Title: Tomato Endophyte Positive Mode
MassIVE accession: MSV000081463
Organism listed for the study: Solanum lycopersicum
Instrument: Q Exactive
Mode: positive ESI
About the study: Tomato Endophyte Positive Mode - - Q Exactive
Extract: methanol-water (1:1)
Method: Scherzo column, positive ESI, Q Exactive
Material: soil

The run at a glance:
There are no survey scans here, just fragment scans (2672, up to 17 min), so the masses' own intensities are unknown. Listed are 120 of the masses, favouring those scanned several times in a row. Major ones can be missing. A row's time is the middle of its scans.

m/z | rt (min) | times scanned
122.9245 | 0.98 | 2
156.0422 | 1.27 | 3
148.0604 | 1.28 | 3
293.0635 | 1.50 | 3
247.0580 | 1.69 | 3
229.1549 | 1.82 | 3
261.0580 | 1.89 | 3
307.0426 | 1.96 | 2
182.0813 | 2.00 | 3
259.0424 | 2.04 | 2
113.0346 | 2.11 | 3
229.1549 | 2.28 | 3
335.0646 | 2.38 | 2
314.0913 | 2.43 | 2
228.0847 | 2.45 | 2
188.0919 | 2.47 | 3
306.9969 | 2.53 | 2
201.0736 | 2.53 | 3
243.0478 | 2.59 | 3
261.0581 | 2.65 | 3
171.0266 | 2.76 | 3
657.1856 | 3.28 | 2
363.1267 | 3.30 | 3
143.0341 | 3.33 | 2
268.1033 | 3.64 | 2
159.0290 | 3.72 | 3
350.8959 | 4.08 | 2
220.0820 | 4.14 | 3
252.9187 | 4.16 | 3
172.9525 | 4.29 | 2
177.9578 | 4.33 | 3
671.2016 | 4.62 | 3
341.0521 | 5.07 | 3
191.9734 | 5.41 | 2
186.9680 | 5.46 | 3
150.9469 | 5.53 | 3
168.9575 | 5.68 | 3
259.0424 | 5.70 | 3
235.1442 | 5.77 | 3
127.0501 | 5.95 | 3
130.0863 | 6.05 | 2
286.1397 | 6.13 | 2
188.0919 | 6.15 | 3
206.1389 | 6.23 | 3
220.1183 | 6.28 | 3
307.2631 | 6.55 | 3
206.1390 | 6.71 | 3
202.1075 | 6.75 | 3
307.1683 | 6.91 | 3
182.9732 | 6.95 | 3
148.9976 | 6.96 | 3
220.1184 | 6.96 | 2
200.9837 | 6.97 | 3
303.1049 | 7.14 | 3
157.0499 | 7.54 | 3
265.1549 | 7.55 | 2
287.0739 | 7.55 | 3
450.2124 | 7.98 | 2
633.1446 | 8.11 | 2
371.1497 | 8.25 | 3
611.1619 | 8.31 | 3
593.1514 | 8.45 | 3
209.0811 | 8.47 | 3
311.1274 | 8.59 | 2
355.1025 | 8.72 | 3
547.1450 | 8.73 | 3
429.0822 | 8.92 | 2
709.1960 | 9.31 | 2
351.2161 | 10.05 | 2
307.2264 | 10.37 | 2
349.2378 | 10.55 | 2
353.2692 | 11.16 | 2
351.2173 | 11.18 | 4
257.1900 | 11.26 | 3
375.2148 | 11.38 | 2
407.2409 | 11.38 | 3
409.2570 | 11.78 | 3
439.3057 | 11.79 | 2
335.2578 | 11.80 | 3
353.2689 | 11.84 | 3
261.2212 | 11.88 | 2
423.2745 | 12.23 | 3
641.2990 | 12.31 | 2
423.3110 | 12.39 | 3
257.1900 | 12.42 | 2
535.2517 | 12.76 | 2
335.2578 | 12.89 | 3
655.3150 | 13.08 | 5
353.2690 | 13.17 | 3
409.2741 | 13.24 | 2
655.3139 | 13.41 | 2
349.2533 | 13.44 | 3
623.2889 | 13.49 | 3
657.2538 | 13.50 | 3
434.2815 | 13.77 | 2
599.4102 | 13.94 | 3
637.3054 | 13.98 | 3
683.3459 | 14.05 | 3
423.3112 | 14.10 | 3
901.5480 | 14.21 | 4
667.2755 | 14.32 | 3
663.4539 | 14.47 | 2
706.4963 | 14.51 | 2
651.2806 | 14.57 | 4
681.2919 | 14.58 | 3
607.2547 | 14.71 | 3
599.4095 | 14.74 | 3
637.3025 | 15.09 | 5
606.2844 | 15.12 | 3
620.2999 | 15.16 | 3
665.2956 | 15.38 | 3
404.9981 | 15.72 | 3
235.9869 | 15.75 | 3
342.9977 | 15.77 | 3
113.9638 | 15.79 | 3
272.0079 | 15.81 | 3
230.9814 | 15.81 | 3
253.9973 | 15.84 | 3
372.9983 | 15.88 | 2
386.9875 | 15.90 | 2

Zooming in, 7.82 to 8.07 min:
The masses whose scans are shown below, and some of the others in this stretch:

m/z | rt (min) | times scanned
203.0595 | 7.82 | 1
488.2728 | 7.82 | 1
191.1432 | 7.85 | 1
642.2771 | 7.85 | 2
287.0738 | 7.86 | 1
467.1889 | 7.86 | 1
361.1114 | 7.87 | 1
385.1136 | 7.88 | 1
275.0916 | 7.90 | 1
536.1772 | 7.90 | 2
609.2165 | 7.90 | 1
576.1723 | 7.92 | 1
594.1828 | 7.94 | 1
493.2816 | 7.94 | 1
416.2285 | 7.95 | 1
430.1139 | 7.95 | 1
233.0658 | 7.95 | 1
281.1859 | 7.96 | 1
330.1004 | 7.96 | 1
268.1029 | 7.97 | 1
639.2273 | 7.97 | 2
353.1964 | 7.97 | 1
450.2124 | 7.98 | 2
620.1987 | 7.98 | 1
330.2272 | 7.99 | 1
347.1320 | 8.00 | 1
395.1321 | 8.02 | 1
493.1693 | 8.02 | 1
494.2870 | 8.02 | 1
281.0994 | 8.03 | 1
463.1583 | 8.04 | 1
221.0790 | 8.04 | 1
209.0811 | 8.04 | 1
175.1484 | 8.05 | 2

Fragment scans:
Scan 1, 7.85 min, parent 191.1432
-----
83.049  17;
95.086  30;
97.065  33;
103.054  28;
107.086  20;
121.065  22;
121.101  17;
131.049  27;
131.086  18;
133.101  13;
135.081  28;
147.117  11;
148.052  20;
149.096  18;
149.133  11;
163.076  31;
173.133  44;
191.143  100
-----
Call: Composition C13H19O+; not identified further. Confidence 1.00.
Peak formulas, by exact mass:
- 83.049 C5H7O+
- 95.086 C7H11+
- 97.065 C6H9O+
- 103.054 C8H7+
- 107.086 C8H11+
- 121.065 C8H9O+
- 121.101 C9H13+
- 131.086 C10H11+
- 133.101 C10H13+
- 135.081 C9H11O+
- 147.117 C11H15+
- 149.096 C10H13O+
- 149.133 C11H17+
- 173.133 C13H17+
- 191.143 C13H19O+ (precursor)

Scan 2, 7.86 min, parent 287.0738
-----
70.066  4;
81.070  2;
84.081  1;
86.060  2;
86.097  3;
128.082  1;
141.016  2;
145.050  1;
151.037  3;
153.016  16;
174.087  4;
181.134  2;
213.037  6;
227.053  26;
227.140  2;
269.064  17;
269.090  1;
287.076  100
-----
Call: Neutral losses: H2O to 269.064, C2H4O2 to 227.053. Formula candidates: C8H11N6O6+, score 0.54. Top candidate: [M+H]+ of C8H10N6O6. Assuming C8H11N6O6+: fragments: 269.064 C8H9N6O5+, 227.053 C6H7N6O4+, 86.060 C4H8NO+, 70.066 C4H8N+. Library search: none.

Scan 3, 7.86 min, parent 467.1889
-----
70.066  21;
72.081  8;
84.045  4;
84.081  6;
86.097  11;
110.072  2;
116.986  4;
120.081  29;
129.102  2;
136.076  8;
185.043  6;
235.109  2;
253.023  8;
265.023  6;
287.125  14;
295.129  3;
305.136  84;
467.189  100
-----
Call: Neutral losses: C6H10O5 to 305.136, C6H12O6 to 287.125. By mass alone: 136.076 C8H10NO+, 120.081 C8H10N+, 86.097 C5H12N+, 84.081 C5H10N+, 84.045 C4H6NO+, 72.081 C4H10N+, 70.066 C4H8N+. Formula: undetermined. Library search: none.

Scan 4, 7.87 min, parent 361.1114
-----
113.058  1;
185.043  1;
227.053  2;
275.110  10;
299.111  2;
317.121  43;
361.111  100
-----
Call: Ion C13H22NaO10+, likely [M+Na]+ of C13H22O10; structure open. Confidence 0.96.
Peak formulas, by exact mass:
- 227.053 C8H12NaO6+
- 275.110 C10H20NaO7+
- 299.111 C12H20NaO7+
- 317.121 C12H22NaO8+
- 361.111 C13H22NaO10+ (precursor)

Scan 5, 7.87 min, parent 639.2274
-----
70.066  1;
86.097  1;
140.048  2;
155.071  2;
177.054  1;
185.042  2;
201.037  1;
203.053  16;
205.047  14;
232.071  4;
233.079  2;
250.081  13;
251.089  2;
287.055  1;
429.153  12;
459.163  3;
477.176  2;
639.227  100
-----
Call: Ion C28H40NaO15+, likely [M+Na]+ of C28H40O15; structure open. Confidence 1.00.
Peak formulas, by exact mass:
- 140.048 C7H8O3+•
- 155.071 C8H11O3+
- 185.042 C6H10NaO5+
- 201.037 C6H10NaO6+
- 203.053 C6H12NaO6+
- 205.047 C9H10NaO4+
- 232.071 C11H13NaO4+•
- 233.079 C11H14NaO4+
- 250.081 C11H15NaO5+•
- 251.089 C11H16NaO5+
- 287.055 C15H11O6+
- 429.153 C21H26NaO8+
- 459.163 C22H28NaO9+
- 477.176 C24H29O10+
- 639.227 C28H40NaO15+ (precursor)

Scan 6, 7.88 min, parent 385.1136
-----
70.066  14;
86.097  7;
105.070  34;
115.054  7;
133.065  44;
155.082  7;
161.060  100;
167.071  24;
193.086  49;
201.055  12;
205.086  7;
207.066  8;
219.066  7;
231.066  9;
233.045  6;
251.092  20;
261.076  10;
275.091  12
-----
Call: By mass alone: 155.082 C7H11N2O2+, 115.054 C9H7+, 105.070 C8H9+, 86.097 C5H12N+, 70.066 C4H8N+. Formula: undetermined. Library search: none.

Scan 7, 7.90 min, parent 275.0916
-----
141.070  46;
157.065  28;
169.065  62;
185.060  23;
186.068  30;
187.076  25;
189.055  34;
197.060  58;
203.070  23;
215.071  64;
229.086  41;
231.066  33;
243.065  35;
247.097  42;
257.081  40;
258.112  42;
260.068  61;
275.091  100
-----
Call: Formula only (level 4): C15H14O5, [M+H]+.
Peak formulas, by exact mass:
- 141.070 C11H9+
- 157.065 C11H9O+
- 169.065 C12H9O+
- 185.060 C12H9O2+
- 186.068 C12H10O2+•
- 187.076 C12H11O2+
- 189.055 C11H9O3+
- 197.060 C13H9O2+
- 203.070 C12H11O3+
- 215.071 C13H11O3+
- 229.086 C14H13O3+
- 231.066 C13H11O4+
- 243.065 C14H11O4+
- 247.097 C14H15O4+
- 257.081 C15H13O4+
- 260.068 C14H12O5+•
- 275.091 C15H15O5+ (precursor)

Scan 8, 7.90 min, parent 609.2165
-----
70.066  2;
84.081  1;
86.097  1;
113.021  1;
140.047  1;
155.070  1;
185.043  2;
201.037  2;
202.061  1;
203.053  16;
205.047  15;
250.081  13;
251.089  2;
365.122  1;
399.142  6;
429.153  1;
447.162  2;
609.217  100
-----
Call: By mass alone: 155.070 C8H11O3+, 86.097 C5H12N+, 84.081 C5H10N+, 70.066 C4H8N+. Formula: undetermined. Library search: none.

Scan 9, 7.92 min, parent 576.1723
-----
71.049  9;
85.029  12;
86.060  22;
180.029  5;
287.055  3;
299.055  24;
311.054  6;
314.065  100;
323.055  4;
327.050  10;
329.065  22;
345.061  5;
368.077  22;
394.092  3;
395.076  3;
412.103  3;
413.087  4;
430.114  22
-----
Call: Composition C27H30NO13+; not identified further. Another ion of the same compound would help confirm this. Confidence 0.91.
Peak formulas, by exact mass:
- 71.049 C4H7O+
- 85.029 C4H5O2+
- 86.060 C4H8NO+
- 180.029 C8H6NO4+
- 299.055 C16H11O6+
- 311.054 C17H11O6+
- 314.065 C16H12NO6+
- 327.050 C17H11O7+
- 329.065 C17H13O7+
- 345.061 C17H13O8+
- 368.077 C19H14NO7+
- 413.087 C21H17O9+
- 430.114 C21H20NO9+

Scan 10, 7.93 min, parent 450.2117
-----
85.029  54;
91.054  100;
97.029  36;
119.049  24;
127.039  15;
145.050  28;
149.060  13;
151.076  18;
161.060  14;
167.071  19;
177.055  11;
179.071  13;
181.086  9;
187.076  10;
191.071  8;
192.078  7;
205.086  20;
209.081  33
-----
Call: Tentative composition C23H32NO8+. Confidence 0.63.
Peak formulas, by exact mass:
- 85.029 C4H5O2+
- 91.054 C7H7+
- 97.029 C5H5O2+
- 119.049 C8H7O+
- 127.039 C6H7O3+
- 145.050 C6H9O4+
- 149.060 C9H9O2+
- 151.076 C9H11O2+
- 161.060 C10H9O2+
- 167.071 C9H11O3+
- 177.055 C10H9O3+
- 179.071 C10H11O3+
- 181.086 C10H13O3+
- 187.076 C12H11O2+
- 191.071 C11H11O3+
- 205.086 C12H13O3+
- 209.081 C11H13O4+

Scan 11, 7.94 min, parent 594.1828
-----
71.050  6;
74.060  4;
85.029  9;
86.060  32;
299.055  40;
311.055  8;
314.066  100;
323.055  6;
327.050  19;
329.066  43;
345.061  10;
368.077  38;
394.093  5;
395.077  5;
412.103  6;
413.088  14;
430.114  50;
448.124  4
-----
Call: Composition C27H32NO14+; not identified further. Confidence 0.96.
Peak formulas, by exact mass:
- 71.050 C4H7O+
- 85.029 C4H5O2+
- 86.060 C4H8NO+
- 299.055 C16H11O6+
- 311.055 C17H11O6+
- 314.066 C16H12NO6+
- 323.055 C18H11O6+
- 327.050 C17H11O7+
- 329.066 C17H13O7+
- 345.061 C17H13O8+
- 368.077 C19H14NO7+
- 412.103 C21H18NO8+
- 413.088 C21H17O9+
- 430.114 C21H20NO9+

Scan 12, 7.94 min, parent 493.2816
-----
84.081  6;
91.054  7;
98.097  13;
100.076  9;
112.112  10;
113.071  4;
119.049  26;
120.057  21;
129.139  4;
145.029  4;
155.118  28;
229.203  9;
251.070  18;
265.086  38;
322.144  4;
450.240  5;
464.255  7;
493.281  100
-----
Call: Ion C28H37N4O4+, likely [M+H]+ of C28H36N4O4; structure open. Confidence 0.77.
Candidates for C28H36N4O4 [M+H]+, with the chance of each:
- O=C1C2c3cc(ccc3OC2c2ccc(O)cc2)C2CC(O)=NCCCN1CCCCNCCCN2 0.24
- O=C1CC2NCCCNCCCCN(CCCN1)C(=O)C=Cc1ccc(O)c(c1)Oc1ccc2cc1 0.20
- O=C1CC2NCCCNCCCCN(CCCN1)C(=O)C1c3c(cccc32)OC1c1ccc(O)cc1 0.06
- O=C1CC2NCCCCNCCCN(CCCN1)C(=O)C1c3cc2ccc3OC1c1ccc(O)cc1 0.03
- none of these 0.47
Peak formulas, by exact mass:
- 84.081 C5H10N+
- 91.054 C7H7+
- 98.097 C6H12N+
- 100.076 C5H10NO+
- 112.112 C7H14N+
- 113.071 C5H9N2O+
- 119.049 C8H7O+
- 120.057 C8H8O+•
- 129.139 C7H17N2+
- 145.029 C9H5O2+
- 155.118 C8H15N2O+
- 229.203 C11H25N4O+
- 251.070 C16H11O3+
- 265.086 C17H13O3+
- 322.144 C20H20NO3+
- 450.240 C26H32N3O4+
- 464.255 C27H34N3O4+
- 493.281 C28H37N4O4+ (precursor)

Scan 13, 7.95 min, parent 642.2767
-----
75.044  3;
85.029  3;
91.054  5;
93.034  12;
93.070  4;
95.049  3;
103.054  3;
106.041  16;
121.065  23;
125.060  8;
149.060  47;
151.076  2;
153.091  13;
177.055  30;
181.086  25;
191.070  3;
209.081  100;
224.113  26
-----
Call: Composition C30H44NO14+; not identified further. Confidence 0.95.
Peak formulas, by exact mass:
- 91.054 C7H7+
- 93.034 C6H5O+
- 106.041 C7H6O+•
- 121.065 C8H9O+
- 125.060 C7H9O2+
- 149.060 C9H9O2+
- 153.091 C9H13O2+
- 177.055 C10H9O3+
- 181.086 C10H13O3+
- 209.081 C11H13O4+
- 224.113 C8H18NO6+

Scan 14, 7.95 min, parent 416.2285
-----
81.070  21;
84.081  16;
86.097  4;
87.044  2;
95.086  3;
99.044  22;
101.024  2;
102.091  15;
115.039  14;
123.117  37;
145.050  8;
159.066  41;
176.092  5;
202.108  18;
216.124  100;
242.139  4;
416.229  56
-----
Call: Ion C20H34NO8+, likely [M+H]+ of C20H33NO8; structure open. Confidence 0.98.
Candidates for C20H33NO8 [M+H]+, with the chance of each:
- COC(=O)CCC(=O)OCCN1C(C)(C)CC(OC(=O)CCC(=O)O)CC1(C)C (in silico) 0.18
- none of these 0.82
Peak formulas, by exact mass:
- 81.070 C6H9+
- 84.081 C5H10N+
- 86.097 C5H12N+
- 99.044 C5H7O2+
- 102.091 C5H12NO+
- 115.039 C5H7O3+
- 123.117 C9H15+
- 145.050 C6H9O4+
- 159.066 C7H11O4+
- 176.092 C7H14NO4+
- 202.108 C9H16NO4+
- 216.124 C10H18NO4+
- 416.229 C20H34NO8+ (precursor)

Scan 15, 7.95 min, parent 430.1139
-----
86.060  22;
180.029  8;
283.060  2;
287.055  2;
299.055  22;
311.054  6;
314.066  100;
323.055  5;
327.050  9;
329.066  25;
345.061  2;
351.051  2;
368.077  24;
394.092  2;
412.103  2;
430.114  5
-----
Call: Tentative composition C21H20NO9+. Confidence 0.79.
Peak formulas, by exact mass:
- 86.060 C4H8NO+
- 180.029 C8H6NO4+
- 299.055 C16H11O6+
- 311.054 C17H11O6+
- 314.066 C16H12NO6+
- 323.055 C18H11O6+
- 327.050 C17H11O7+
- 329.066 C17H13O7+
- 368.077 C19H14NO7+
- 430.114 C21H20NO9+ (precursor)

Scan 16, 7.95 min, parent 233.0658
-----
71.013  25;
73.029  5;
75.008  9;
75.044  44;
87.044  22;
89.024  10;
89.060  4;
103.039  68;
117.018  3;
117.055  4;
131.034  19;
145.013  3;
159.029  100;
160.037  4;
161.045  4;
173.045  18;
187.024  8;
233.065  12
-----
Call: Composition C9H13O7+; not identified further. Confidence 0.95.
Peak formulas, by exact mass:
- 71.013 C3H3O2+
- 73.029 C3H5O2+
- 75.008 C2H3O3+
- 75.044 C3H7O2+
- 87.044 C4H7O2+
- 89.024 C3H5O3+
- 103.039 C4H7O3+
- 117.055 C5H9O3+
- 131.034 C5H7O4+
- 159.029 C6H7O5+
- 173.045 C7H9O5+
- 187.024 C7H7O6+
- 233.065 C9H13O7+ (precursor)

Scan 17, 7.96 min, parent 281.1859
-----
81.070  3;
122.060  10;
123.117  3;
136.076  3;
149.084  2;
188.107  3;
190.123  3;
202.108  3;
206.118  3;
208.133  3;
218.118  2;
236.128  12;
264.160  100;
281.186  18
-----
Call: Composition C15H25N2O3+; not identified further. Confidence 0.96.
Peak formulas, by exact mass:
- 122.060 C7H8NO+
- 236.128 C13H18NO3+
- 264.160 C15H22NO3+
- 281.186 C15H25N2O3+ (precursor)

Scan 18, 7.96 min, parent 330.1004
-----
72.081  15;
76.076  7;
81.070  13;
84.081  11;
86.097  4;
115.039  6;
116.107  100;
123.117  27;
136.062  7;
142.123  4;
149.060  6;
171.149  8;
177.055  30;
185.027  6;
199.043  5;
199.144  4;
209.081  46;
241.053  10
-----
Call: Ion C14H20NO6S+, likely [M+H]+ of C14H19NO6S; structure open. Confidence 0.95.
Peak formulas, by exact mass:
- 72.081 C4H10N+
- 76.076 C3H10NO+
- 81.070 C6H9+
- 84.081 C5H10N+
- 86.097 C5H12N+
- 115.039 C5H7O3+
- 116.107 C6H14NO+
- 123.117 C9H15+
- 142.123 C8H16NO+
- 149.060 C9H9O2+
- 177.055 C10H9O3+
- 185.027 C8H9O3S+
- 199.043 C9H11O3S+
- 209.081 C11H13O4+
- 241.053 C11H13O4S+

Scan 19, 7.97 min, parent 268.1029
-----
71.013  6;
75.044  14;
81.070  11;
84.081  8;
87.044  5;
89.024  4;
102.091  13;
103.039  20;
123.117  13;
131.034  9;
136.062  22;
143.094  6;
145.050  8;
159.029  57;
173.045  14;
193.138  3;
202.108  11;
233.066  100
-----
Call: Ion C9H18NO8+, likely [M+NH4]+ of C9H14O8; structure open. Confidence 0.99.
Peak formulas, by exact mass:
- 71.013 C3H3O2+
- 75.044 C3H7O2+
- 81.070 C6H9+
- 87.044 C4H7O2+
- 103.039 C4H7O3+
- 131.034 C5H7O4+
- 145.050 C6H9O4+
- 159.029 C6H7O5+
- 173.045 C7H9O5+
- 233.066 C9H13O7+

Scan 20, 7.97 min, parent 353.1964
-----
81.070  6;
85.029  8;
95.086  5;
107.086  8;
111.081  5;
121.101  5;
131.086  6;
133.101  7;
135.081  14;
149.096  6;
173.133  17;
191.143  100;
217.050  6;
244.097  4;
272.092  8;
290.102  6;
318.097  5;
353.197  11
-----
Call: Composition C19H29O6+; not identified further. Confidence 0.99.
Peak formulas, by exact mass:
- 81.070 C6H9+
- 85.029 C4H5O2+
- 95.086 C7H11+
- 107.086 C8H11+
- 111.081 C7H11O+
- 121.101 C9H13+
- 131.086 C10H11+
- 133.101 C10H13+
- 135.081 C9H11O+
- 149.096 C10H13O+
- 173.133 C13H17+
- 191.143 C13H19O+
- 353.197 C19H29O6+ (precursor)

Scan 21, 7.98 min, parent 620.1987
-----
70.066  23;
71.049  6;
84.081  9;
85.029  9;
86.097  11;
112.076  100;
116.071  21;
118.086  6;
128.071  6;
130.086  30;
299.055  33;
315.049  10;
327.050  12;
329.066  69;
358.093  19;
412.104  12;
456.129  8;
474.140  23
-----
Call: Ion C29H34NO14+, likely [M+H]+ of C29H33NO14; structure open. Confidence 0.92.
Peak formulas, by exact mass:
- 70.066 C4H8N+
- 71.049 C4H7O+
- 84.081 C5H10N+
- 85.029 C4H5O2+
- 86.097 C5H12N+
- 112.076 C6H10NO+
- 116.071 C5H10NO2+
- 118.086 C5H12NO2+
- 128.071 C6H10NO2+
- 130.086 C6H12NO2+
- 299.055 C16H11O6+
- 315.049 C16H11O7+
- 327.050 C17H11O7+
- 329.066 C17H13O7+
- 358.093 C18H16NO7+
- 412.104 C21H18NO8+
- 456.129 C23H22NO9+
- 474.140 C23H24NO10+

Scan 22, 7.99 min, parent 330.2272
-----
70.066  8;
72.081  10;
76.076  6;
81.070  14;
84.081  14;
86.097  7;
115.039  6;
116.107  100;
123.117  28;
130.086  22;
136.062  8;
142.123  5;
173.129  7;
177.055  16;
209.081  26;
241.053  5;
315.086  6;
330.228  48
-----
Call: Ion C17H32NO5+, likely [M+H]+ of C17H31NO5; structure open. Confidence 0.89. Class: Fatty Acyls. A better scan would help confirm this.
Candidates for C17H31NO5 [M+H]+, with the chance of each:
- COCCN1C(C)(C)CC(OC(=O)CCCC(=O)O)CC1(C)C (in silico) 0.08
- COCCN1C(C)(C)CC(OC(=O)CCC(=O)OC)CC1(C)C (in silico) 0.06
- none of these 0.86
Peak formulas, by exact mass:
- 70.066 C4H8N+
- 72.081 C4H10N+
- 76.076 C3H10NO+
- 81.070 C6H9+
- 84.081 C5H10N+
- 86.097 C5H12N+
- 115.039 C5H7O3+
- 116.107 C6H14NO+
- 123.117 C9H15+
- 130.086 C6H12NO2+
- 142.123 C8H16NO+
- 177.055 C10H9O3+
- 330.228 C17H32NO5+ (precursor)

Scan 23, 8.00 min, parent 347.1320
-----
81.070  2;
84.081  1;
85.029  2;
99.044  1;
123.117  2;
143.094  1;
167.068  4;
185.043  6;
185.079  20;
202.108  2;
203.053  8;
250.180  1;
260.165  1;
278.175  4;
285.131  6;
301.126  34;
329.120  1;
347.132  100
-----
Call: Ion C13H24NaO9+, likely [M+Na]+ of C13H24O9; structure open. Confidence 0.95.
Candidates for C13H24O9 [M+Na]+, with the chance of each:
- O=C(O)C(O)CCCCCOC1OC(CO)C(O)C(O)C1O (in silico) 0.11
- none of these 0.89
Peak formulas, by exact mass:
- 81.070 C6H9+
- 85.029 C4H5O2+
- 123.117 C9H15+
- 167.068 C7H12NaO3+
- 185.043 C6H10NaO5+
- 185.079 C7H14NaO4+
- 203.053 C6H12NaO6+
- 285.131 C12H22NaO6+
- 301.126 C12H22NaO7+
- 347.132 C13H24NaO9+ (precursor)

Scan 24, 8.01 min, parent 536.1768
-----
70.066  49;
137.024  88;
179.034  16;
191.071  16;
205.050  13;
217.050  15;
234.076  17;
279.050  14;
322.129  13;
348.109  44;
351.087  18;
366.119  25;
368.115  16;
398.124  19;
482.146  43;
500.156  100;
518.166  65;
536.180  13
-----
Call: Composition C25H30NO12+; not identified further. Confidence 0.99.
Peak formulas, by exact mass:
- 70.066 C4H8N+
- 137.024 C7H5O3+
- 179.034 C9H7O4+
- 191.071 C11H11O3+
- 205.050 C11H9O4+
- 217.050 C12H9O4+
- 234.076 C12H12NO4+
- 279.050 C13H11O7+
- 322.129 C16H20NO6+
- 348.109 C17H18NO7+
- 366.119 C17H20NO8+
- 368.115 C20H18NO6+
- 398.124 C21H20NO7+
- 482.146 C25H24NO9+
- 500.156 C25H26NO10+
- 518.166 C25H28NO11+
- 536.180 C25H30NO12+ (precursor)

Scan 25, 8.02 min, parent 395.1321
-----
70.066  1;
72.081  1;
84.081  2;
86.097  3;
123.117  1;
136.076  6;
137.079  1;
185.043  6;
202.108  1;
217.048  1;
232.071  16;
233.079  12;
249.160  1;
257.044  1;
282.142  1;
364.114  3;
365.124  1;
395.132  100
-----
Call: Neutral losses: C6H10O5 to 233.079. By mass alone: 136.076 C8H10NO+, 123.117 C9H15+, 86.097 C5H12N+, 84.081 C5H10N+, 70.066 C4H8N+. Formula: undetermined. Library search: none.

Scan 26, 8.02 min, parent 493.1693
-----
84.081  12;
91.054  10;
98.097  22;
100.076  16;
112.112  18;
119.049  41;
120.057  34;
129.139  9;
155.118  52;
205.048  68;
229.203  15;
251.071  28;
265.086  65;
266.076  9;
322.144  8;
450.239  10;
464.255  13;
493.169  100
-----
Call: By mass alone: 155.118 C8H15N2O+, 129.139 C7H17N2+, 112.112 C7H14N+, 100.076 C5H10NO+, 98.097 C6H12N+, 91.054 C7H7+, 84.081 C5H10N+. Formula: undetermined. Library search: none.

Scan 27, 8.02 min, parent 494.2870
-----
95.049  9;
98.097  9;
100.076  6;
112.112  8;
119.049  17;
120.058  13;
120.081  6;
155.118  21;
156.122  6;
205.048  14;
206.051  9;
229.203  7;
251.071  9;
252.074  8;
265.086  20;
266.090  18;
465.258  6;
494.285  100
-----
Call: By mass alone: 155.118 C8H15N2O+, 120.081 C8H10N+, 112.112 C7H14N+, 100.076 C5H10NO+, 98.097 C6H12N+, 95.049 C6H7O+. Formula: undetermined. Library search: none.

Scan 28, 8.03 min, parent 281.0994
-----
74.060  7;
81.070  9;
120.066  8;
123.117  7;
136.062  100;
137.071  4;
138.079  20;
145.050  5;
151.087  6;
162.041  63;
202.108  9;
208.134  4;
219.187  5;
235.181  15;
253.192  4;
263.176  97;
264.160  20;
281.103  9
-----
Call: [M+H]+ of C10H12N6O4; best candidate, uncertain: 3-hydroxy-2-(7H-purin-6-ylcarbamoylamino)butanoic acid, CC(O)C(NC(=O)Nc1ncnc2nc[nH]c12)C(=O)O. Confidence 0.66.
Candidates for C10H12N6O4 [M+H]+, with the chance of each:
- 3-hydroxy-2-(7H-purin-6-ylcarbamoylamino)butanoic acid, CC(O)C(NC(=O)Nc1ncnc2nc[nH]c12)C(=O)O 0.66
- CC(O)C(NC(=O)Nc1ncnc2[nH]ncc12)C(=O)O 0.04
- none of these 0.30
Peak formulas, by exact mass:
- 74.060 C3H8NO+
- 81.070 C6H9+
- 120.066 C4H10NO3+
- 136.062 C5H6N5+
- 138.079 C7H10N2O+•
- 145.050 C6H9O4+
- 151.087 C8H11N2O+
- 162.041 C6H4N5O+
- 281.103 C10H13N6O4+ (precursor)

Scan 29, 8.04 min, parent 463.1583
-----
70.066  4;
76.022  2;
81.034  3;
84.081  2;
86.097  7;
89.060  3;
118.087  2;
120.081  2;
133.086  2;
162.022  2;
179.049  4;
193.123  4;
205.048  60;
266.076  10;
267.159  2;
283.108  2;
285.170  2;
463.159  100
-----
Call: By mass alone: 89.060 C4H9O2+, 86.097 C5H12N+, 70.066 C4H8N+. Formula: undetermined. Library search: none.

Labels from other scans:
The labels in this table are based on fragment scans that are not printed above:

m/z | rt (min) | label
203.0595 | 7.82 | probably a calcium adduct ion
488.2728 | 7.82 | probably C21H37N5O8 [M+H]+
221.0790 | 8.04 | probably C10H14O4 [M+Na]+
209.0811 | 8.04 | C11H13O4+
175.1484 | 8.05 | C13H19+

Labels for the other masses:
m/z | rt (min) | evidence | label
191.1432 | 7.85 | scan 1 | C13H19O+
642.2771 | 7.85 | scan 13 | C30H44NO14+
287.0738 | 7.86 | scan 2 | no label
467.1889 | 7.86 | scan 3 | no label
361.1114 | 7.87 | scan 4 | probably C13H22O10 [M+Na]+
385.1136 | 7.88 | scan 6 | no label
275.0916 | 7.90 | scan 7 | probably C15H14O5 [M+H]+
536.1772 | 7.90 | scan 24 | C25H30NO12+
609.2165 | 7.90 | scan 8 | no label
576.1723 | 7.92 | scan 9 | probably C27H30NO13+
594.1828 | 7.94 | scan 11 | C27H32NO14+
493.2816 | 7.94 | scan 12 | probably C28H36N4O4 [M+H]+
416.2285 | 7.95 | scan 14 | probably C20H33NO8 [M+H]+
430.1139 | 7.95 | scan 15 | tentatively C21H20NO9+
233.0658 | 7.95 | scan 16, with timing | probably [M+H-H2O]+ of the molecule that gives 268.1029 (C9H14O8)
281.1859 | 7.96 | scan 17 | C15H25N2O3+
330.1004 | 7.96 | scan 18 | probably C14H19NO6S [M+H]+
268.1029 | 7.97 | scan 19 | probably C9H14O8 [M+NH4]+
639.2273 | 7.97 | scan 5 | probably C28H40O15 [M+Na]+
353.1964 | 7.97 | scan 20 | C19H29O6+
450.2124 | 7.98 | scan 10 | tentatively C23H32NO8+
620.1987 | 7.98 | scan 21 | probably C29H33NO14 [M+H]+
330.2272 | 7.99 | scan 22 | probably C17H31NO5 [M+H]+
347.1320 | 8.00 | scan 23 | probably C13H24O9 [M+Na]+
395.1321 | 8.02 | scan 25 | no label
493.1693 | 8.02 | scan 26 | no label
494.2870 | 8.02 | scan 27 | no label
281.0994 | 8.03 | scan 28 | tentatively 3-hydroxy-2-(7H-purin-6-ylcarbamoylamino)butanoic acid, C10H12N6O4 [M+H]+
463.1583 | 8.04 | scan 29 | no label

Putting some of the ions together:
- At 7.97 min, 2 masses probably come from one molecule, C9H14O8: 268.1029 [M+NH4]+ and 233.0658 [M+H-H2O]+.